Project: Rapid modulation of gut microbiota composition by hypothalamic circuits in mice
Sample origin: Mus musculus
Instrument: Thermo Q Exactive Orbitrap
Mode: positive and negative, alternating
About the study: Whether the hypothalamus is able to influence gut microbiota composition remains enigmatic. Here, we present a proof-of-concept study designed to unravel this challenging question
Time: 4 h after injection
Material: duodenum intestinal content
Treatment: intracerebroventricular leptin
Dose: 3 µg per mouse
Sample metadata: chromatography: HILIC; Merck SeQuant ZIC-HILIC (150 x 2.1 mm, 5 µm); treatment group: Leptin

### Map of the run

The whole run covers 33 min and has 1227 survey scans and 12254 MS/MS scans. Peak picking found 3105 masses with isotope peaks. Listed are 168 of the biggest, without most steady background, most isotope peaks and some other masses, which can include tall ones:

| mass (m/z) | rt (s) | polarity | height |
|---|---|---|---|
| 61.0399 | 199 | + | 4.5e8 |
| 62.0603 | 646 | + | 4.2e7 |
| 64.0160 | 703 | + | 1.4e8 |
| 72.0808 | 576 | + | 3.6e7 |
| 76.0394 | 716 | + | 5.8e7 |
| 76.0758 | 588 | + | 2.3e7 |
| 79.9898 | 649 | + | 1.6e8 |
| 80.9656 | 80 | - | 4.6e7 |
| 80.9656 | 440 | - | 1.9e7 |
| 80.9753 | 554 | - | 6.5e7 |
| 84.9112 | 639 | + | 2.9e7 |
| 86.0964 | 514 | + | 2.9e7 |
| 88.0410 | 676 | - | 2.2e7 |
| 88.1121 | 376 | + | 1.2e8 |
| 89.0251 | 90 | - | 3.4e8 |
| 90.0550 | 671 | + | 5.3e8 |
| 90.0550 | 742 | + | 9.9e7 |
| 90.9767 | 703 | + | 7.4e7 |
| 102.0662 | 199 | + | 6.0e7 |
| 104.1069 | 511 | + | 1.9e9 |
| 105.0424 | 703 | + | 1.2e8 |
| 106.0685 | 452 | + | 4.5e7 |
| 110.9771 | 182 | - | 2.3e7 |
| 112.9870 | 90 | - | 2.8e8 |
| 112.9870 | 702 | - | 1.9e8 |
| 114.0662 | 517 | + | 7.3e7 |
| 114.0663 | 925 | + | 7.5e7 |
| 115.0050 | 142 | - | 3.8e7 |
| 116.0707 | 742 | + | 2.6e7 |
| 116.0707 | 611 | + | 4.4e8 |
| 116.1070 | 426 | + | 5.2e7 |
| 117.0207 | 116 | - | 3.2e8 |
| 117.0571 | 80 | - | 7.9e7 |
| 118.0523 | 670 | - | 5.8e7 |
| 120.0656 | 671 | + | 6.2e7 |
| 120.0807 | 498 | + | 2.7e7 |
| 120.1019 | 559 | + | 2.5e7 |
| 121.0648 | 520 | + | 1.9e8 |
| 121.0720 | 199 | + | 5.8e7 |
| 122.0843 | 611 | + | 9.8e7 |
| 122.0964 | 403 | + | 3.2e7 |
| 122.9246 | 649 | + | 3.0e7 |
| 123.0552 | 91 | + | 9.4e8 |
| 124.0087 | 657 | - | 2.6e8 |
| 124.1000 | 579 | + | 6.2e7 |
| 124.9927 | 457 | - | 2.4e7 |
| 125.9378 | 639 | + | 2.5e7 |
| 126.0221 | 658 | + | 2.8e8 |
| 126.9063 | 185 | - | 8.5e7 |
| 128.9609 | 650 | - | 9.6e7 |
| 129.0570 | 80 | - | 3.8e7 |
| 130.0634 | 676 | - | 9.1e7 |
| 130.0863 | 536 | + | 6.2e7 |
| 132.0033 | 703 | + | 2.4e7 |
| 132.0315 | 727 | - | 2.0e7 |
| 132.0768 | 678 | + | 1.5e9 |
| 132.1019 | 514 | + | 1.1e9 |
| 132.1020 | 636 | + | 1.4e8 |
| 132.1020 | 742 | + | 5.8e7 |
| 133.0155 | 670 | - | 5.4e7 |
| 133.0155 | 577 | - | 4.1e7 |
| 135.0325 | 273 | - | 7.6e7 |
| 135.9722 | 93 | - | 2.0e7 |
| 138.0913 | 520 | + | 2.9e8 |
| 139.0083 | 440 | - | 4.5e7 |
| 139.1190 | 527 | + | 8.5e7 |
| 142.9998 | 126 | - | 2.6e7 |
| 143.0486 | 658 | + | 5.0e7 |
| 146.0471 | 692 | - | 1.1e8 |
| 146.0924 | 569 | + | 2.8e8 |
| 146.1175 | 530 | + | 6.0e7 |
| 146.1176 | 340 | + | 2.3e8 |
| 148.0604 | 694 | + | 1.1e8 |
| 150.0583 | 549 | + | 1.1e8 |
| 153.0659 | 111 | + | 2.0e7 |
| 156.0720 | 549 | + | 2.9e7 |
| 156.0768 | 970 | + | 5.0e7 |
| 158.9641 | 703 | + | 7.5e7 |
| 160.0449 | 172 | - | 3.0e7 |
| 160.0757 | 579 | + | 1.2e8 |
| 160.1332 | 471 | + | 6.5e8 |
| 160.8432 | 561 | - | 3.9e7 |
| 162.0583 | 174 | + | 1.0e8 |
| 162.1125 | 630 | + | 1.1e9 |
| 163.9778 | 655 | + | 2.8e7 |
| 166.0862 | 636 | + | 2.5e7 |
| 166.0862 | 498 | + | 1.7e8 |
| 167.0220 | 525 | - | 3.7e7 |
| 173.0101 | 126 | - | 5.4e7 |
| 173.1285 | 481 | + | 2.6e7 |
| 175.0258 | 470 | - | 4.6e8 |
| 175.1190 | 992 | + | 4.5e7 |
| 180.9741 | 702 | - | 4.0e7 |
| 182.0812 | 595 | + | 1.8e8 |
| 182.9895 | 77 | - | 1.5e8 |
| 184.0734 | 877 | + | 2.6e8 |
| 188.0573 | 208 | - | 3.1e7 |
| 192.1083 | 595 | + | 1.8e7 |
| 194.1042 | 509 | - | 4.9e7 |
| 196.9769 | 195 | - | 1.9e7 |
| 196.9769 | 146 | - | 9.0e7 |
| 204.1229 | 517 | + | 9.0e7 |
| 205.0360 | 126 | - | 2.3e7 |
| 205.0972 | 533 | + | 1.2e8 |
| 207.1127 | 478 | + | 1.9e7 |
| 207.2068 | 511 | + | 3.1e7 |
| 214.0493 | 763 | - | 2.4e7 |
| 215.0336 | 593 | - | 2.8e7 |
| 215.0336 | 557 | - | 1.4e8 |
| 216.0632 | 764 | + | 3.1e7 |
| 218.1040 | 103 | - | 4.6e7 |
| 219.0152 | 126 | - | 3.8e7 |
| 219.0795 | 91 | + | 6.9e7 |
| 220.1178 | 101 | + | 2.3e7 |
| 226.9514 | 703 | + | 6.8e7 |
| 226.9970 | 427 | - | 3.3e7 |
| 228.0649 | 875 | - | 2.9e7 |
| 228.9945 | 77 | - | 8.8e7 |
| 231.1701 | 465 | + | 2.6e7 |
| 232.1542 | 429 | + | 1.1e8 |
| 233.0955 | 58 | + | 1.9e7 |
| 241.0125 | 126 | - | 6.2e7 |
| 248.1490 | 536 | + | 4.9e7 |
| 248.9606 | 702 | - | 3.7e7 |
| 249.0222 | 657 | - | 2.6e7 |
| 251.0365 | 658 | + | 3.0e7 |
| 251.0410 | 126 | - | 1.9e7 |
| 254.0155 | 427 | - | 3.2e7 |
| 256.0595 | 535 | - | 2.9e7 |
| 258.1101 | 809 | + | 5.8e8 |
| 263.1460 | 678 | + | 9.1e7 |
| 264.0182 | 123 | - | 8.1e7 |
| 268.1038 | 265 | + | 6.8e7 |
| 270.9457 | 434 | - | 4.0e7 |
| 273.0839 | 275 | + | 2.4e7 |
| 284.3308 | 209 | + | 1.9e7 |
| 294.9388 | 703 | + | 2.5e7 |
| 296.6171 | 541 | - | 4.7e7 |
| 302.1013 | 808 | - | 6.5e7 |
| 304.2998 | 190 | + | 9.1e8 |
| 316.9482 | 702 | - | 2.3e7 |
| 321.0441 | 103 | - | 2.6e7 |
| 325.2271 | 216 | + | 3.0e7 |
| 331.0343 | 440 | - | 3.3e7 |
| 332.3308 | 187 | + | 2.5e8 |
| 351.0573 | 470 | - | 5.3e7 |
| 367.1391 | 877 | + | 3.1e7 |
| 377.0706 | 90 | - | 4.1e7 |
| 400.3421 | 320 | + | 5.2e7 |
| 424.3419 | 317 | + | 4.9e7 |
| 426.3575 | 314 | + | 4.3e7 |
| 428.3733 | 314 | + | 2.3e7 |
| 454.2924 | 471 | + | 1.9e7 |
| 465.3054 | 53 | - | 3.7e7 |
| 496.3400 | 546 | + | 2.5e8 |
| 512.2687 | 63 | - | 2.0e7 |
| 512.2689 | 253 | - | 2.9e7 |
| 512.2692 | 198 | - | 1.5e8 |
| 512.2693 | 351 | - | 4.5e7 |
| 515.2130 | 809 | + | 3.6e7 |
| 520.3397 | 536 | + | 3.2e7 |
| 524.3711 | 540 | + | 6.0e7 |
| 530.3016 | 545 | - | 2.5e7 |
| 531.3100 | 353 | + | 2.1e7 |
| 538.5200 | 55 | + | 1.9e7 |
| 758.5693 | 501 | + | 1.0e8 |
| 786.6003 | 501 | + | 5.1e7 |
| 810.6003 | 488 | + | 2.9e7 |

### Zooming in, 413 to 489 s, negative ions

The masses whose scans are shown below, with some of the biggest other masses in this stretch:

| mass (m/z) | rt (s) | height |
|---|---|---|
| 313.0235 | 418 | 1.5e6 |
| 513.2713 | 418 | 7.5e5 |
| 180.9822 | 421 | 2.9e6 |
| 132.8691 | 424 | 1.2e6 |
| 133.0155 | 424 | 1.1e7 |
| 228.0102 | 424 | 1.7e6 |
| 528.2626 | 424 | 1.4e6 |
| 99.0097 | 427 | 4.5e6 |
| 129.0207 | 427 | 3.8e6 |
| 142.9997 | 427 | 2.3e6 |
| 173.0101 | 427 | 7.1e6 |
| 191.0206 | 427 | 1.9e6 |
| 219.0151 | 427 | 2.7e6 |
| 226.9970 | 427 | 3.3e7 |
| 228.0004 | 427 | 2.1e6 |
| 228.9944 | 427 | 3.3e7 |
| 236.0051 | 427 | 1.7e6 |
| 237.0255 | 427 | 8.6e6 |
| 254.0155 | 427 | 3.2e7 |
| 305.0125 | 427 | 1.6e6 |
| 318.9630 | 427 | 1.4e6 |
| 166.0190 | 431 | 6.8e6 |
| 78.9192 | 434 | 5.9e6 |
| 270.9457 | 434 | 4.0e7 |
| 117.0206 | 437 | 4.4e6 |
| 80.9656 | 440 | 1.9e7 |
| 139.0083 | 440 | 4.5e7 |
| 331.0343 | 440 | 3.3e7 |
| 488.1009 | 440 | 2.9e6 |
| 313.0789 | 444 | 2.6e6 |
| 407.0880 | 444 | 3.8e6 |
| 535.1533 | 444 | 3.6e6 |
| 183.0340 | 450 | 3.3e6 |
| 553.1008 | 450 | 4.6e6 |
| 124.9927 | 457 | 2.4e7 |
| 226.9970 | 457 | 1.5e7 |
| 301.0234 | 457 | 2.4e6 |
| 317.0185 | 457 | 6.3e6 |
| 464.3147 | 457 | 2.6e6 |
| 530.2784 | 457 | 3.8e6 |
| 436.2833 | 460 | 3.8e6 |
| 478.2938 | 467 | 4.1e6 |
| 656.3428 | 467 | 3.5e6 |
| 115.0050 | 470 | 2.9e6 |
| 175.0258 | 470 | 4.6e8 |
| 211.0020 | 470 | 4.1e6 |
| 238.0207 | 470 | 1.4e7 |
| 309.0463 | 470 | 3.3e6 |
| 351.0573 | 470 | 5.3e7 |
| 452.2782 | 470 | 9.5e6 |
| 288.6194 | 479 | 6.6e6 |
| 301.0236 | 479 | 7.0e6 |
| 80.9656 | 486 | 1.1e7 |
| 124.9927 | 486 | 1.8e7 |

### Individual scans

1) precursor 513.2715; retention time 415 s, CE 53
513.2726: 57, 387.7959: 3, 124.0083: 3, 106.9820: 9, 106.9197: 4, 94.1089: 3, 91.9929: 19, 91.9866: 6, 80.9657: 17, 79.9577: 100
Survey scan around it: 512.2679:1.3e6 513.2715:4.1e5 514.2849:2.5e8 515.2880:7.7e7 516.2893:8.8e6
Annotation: Ion formula probably C26H42NO7S-. What was isolated is the M+1 isotope of that ion. (p = 0.65)

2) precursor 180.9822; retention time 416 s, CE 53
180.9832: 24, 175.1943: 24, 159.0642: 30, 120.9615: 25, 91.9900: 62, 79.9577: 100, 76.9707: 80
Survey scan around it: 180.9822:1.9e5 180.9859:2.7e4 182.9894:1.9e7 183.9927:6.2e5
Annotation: Likely inorganic or metal-containing ion. (p = 0.80)

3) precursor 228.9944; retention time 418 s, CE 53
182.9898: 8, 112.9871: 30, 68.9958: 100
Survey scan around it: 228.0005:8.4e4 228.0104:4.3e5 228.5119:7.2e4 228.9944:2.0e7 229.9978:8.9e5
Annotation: Ion formula probably C4H3F6O4-. (p = 0.84).
Peak formulas, by exact mass:
182.9898: C3HF6O2- (CH2O2 lost)
68.9958: CF3-

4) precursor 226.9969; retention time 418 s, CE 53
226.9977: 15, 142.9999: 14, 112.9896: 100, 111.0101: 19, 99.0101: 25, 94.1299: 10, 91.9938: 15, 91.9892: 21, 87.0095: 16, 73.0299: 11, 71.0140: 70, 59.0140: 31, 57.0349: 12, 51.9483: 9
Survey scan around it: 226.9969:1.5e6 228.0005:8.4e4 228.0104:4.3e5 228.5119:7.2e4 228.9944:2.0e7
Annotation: Low-mass fragments fit 73.0299 C3H5O2-, 71.0140 C3H3O2-, 59.0140 C2H3O2-, 57.0349 C3H5O-.

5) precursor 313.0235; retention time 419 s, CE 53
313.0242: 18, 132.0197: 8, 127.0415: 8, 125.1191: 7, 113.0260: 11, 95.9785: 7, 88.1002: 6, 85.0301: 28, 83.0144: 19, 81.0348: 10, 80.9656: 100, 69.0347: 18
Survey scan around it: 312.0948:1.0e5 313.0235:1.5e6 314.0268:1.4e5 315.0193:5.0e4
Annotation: Candidate ion formulas, none certain: C9H13O10S-, score 0.38. Low-mass fragments fit 83.0144 C4H3O2-, 81.0348 C5H5O-, 69.0347 C4H5O-.

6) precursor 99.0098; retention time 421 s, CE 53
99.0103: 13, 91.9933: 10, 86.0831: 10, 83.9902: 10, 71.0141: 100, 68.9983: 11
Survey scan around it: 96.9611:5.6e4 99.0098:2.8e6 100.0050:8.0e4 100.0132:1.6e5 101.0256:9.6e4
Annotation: Mass differences fit CO to 71.0141, CH2O to 68.9983. Low-mass fragments fit 71.0141 C3H3O2-.

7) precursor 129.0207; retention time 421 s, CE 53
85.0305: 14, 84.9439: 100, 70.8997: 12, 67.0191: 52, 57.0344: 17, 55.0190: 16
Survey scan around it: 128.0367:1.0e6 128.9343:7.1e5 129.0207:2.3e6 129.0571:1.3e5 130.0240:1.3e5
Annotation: Mass differences fit CO2 to 85.0305. Low-mass fragments fit 67.0191 C4H3O-, 57.0344 C3H5O-, 55.0190 C3H3O-.

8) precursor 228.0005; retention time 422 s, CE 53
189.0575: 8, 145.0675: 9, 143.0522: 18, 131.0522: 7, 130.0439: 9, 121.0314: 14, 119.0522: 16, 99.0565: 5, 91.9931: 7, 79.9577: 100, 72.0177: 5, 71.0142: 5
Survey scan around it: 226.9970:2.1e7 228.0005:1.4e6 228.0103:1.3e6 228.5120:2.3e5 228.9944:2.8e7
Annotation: Candidate ion formulas, none certain: C5H10NO5S2-, score 0.11.

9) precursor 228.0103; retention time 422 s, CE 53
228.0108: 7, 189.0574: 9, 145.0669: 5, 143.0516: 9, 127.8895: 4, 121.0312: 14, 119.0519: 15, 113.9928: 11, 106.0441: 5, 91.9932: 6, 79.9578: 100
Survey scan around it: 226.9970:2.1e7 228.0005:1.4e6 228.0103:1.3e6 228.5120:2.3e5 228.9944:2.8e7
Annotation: Likely multiply charged ion. Another ion of the same compound would help confirm this. (p = 0.90) The spectrum may be mixed.

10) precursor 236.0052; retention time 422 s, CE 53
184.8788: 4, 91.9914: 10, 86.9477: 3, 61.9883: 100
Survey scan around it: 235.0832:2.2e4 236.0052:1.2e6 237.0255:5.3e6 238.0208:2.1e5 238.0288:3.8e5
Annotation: Candidate ion formulas, none certain: C6H6NO9-, score 0.44; C7H10NO4S2-, score 0.11.

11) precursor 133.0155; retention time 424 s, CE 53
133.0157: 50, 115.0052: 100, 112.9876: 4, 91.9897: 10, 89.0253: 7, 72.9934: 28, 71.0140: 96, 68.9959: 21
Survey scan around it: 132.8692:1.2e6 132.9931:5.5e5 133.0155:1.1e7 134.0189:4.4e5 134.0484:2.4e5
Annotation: Ion formula probably C5HN4O-. This scan alone may not settle the call.

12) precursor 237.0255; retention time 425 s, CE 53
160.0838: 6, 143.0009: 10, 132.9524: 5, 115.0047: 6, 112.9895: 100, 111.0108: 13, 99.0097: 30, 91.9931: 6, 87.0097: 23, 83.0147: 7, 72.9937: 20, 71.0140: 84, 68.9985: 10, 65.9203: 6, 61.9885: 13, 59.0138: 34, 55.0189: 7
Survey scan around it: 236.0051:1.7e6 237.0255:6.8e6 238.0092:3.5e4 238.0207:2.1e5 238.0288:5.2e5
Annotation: Ion formula probably C7H9O9-. Another ion of the same compound would help confirm this. (p = 0.61).
Peak formulas, by exact mass:
115.0047: C4H3O4-
99.0097: C4H3O3-
87.0097: C3H3O3-
83.0147: C4H3O2-
72.9937: C2HO3-
71.0140: C3H3O2-
68.9985: C3HO2-
59.0138: C2H3O2-
55.0189: C3H3O-

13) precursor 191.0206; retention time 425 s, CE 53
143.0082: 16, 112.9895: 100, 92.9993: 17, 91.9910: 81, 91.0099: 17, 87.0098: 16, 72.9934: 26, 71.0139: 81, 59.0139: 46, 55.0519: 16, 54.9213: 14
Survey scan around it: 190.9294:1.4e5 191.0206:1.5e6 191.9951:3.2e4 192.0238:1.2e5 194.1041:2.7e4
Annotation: Appears at about the same time as scan 12, and together they fit one molecule, C6H8O7, as [M+HCOO]- there and [M-H]- here. Going by this scan only: Low-mass fragments fit 72.9934 C2HO3-, 71.0139 C3H3O2-, 59.0139 C2H3O2-.

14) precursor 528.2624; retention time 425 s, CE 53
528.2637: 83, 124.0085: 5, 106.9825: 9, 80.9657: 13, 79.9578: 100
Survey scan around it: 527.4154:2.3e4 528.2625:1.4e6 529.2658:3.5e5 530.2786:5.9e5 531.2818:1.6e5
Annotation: Candidate ion formulas, none certain: C26H42NO8S-, score 0.10.

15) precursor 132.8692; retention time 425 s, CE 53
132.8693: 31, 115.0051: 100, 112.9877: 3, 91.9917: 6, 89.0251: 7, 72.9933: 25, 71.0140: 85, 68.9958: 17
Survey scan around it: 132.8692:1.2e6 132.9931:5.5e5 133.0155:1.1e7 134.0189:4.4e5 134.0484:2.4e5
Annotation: No confident match or formula. The spectrum may be mixed.

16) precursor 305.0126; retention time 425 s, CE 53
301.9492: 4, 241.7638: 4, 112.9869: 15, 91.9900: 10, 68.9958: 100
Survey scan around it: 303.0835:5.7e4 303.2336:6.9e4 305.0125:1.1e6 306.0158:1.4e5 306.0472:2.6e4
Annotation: Appears at about the same time as scan 12, and the two masses fit one molecule, C6H8O7, as [M+HCOO]- there and [M+HCOO+HCOONa]- here. Without that clue: Ion C8H8F3O9-, likely [M+CF3COO]- of C6H8O7; structure open. Another ion of the same compound would help confirm this. (p = 0.80).
Peak formulas, by exact mass:
68.9958: CF3-

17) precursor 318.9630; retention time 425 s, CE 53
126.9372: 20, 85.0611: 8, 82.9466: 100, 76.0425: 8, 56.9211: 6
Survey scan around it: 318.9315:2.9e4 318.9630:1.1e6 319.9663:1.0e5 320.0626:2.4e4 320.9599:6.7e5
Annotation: Likely inorganic or metal-containing ion. (p = 0.65)

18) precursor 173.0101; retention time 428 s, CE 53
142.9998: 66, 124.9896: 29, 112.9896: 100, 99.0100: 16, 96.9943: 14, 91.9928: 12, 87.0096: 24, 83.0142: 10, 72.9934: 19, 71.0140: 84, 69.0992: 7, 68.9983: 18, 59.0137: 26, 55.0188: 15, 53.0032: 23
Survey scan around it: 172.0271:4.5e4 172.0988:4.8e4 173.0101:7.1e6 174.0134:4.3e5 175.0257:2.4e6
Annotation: Mass differences fit CH2O to 142.9998, C2H4O2 to 112.9896, C2H2O3 to 99.0100, C3H2O3 to 87.0096. Low-mass fragments fit 83.0142 C4H3O2-, 72.9934 C2HO3-, 71.0140 C3H3O2-, 59.0137 C2H3O2-, 55.0188 C3H3O-.

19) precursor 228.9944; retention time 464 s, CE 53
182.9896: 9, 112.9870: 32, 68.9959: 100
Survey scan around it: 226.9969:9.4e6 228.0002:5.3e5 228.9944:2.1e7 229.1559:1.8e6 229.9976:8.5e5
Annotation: Composition C4H3F6O4-; not identified further. (p = 0.99).
Peak formulas, by exact mass:
182.9896: C3HF6O2- (CH2O2 lost)
68.9959: CF3-

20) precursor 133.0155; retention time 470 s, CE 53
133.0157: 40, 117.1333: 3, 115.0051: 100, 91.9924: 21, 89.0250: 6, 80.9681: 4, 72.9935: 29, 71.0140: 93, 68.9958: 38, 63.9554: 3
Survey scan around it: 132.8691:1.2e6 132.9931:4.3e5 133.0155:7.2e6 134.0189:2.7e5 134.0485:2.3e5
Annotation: Mass differences fit H2O to 115.0051, C2H4O2 to 72.9935. Low-mass fragments fit 72.9935 C2HO3-, 71.0140 C3H3O2-.

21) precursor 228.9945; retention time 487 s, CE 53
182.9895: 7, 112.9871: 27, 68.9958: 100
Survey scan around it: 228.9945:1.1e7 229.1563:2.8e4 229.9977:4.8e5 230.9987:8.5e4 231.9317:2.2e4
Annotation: Ion formula probably C4H3F6O4-. (p = 0.84).
Peak formulas, by exact mass:
182.9895: C3HF6O2- (CH2O2 lost)
68.9958: CF3-

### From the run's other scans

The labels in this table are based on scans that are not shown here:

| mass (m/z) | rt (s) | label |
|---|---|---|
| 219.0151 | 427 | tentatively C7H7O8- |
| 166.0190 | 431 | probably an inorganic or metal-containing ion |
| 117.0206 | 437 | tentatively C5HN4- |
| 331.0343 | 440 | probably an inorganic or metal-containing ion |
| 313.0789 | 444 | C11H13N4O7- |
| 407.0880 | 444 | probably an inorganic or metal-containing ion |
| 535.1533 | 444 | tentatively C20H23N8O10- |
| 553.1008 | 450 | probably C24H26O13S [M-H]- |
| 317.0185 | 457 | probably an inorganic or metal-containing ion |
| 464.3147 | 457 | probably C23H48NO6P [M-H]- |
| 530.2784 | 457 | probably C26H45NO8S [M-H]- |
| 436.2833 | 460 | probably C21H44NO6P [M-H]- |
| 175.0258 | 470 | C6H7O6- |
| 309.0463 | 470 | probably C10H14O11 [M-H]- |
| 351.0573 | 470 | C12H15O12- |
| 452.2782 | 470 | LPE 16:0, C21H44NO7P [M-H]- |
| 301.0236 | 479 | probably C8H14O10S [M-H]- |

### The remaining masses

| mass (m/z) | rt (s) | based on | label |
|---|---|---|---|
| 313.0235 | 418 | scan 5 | unassigned |
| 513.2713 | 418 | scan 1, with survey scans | probably an isotope peak of 512.2681 |
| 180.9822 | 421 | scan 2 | probably an inorganic or metal-containing ion |
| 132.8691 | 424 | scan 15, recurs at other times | unassigned (perhaps background, or a peak's tail) |
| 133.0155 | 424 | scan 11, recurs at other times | tentatively C5HN4O- (perhaps background, or a peak's tail) |
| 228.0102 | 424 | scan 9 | probably a multiply charged ion |
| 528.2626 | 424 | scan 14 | unassigned |
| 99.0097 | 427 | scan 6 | unassigned |
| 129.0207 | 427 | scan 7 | unassigned |
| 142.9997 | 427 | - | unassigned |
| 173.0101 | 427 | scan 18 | unassigned |
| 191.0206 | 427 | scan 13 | unassigned |
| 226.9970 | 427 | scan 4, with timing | probably [M+Cl]- of the molecule that gives 305.0125 (C6H8O7) |
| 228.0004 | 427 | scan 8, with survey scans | probably an isotope peak of 226.9970 |
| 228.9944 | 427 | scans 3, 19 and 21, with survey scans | probably an isotope peak of 226.9970, and not the ion that its scan alone suggests |
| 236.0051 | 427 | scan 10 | unassigned |
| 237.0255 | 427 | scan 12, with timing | probably [M+HCOO]- of the molecule that gives 305.0125 (C6H8O7) |
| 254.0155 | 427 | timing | probably [M+NO3]- of the molecule that gives 305.0125 (C6H8O7) |
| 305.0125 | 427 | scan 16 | probably C6H8O7 [M+CF3COO]- |
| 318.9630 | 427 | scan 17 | probably an inorganic or metal-containing ion |
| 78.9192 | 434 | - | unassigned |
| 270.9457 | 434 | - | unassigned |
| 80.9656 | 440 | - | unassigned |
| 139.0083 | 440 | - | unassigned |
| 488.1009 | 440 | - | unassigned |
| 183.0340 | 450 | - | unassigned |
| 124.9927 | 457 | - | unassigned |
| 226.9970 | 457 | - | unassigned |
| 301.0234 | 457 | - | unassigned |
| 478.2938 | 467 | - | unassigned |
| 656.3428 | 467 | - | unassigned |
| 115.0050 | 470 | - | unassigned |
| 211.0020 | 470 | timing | probably [M+Cl]- of the molecule that gives 175.0258 (C6H8O6) |
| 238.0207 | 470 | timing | probably [M+NO3]- of the molecule that gives 175.0258 (C6H8O6) |
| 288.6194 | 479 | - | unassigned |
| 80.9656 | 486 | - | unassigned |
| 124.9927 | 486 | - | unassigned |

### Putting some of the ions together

- At 427 s, 4 masses probably come from one molecule, C6H8O7: 305.0125 [M+CF3COO]-, 237.0255 [M+HCOO]-, 226.9970 [M+Cl]- and 254.0155 [M+NO3]-.
- At 470 s, 3 masses probably come from one molecule, C6H8O6: 175.0258 [M-H]-, 211.0020 [M+Cl]- and 238.0207 [M+NO3]-.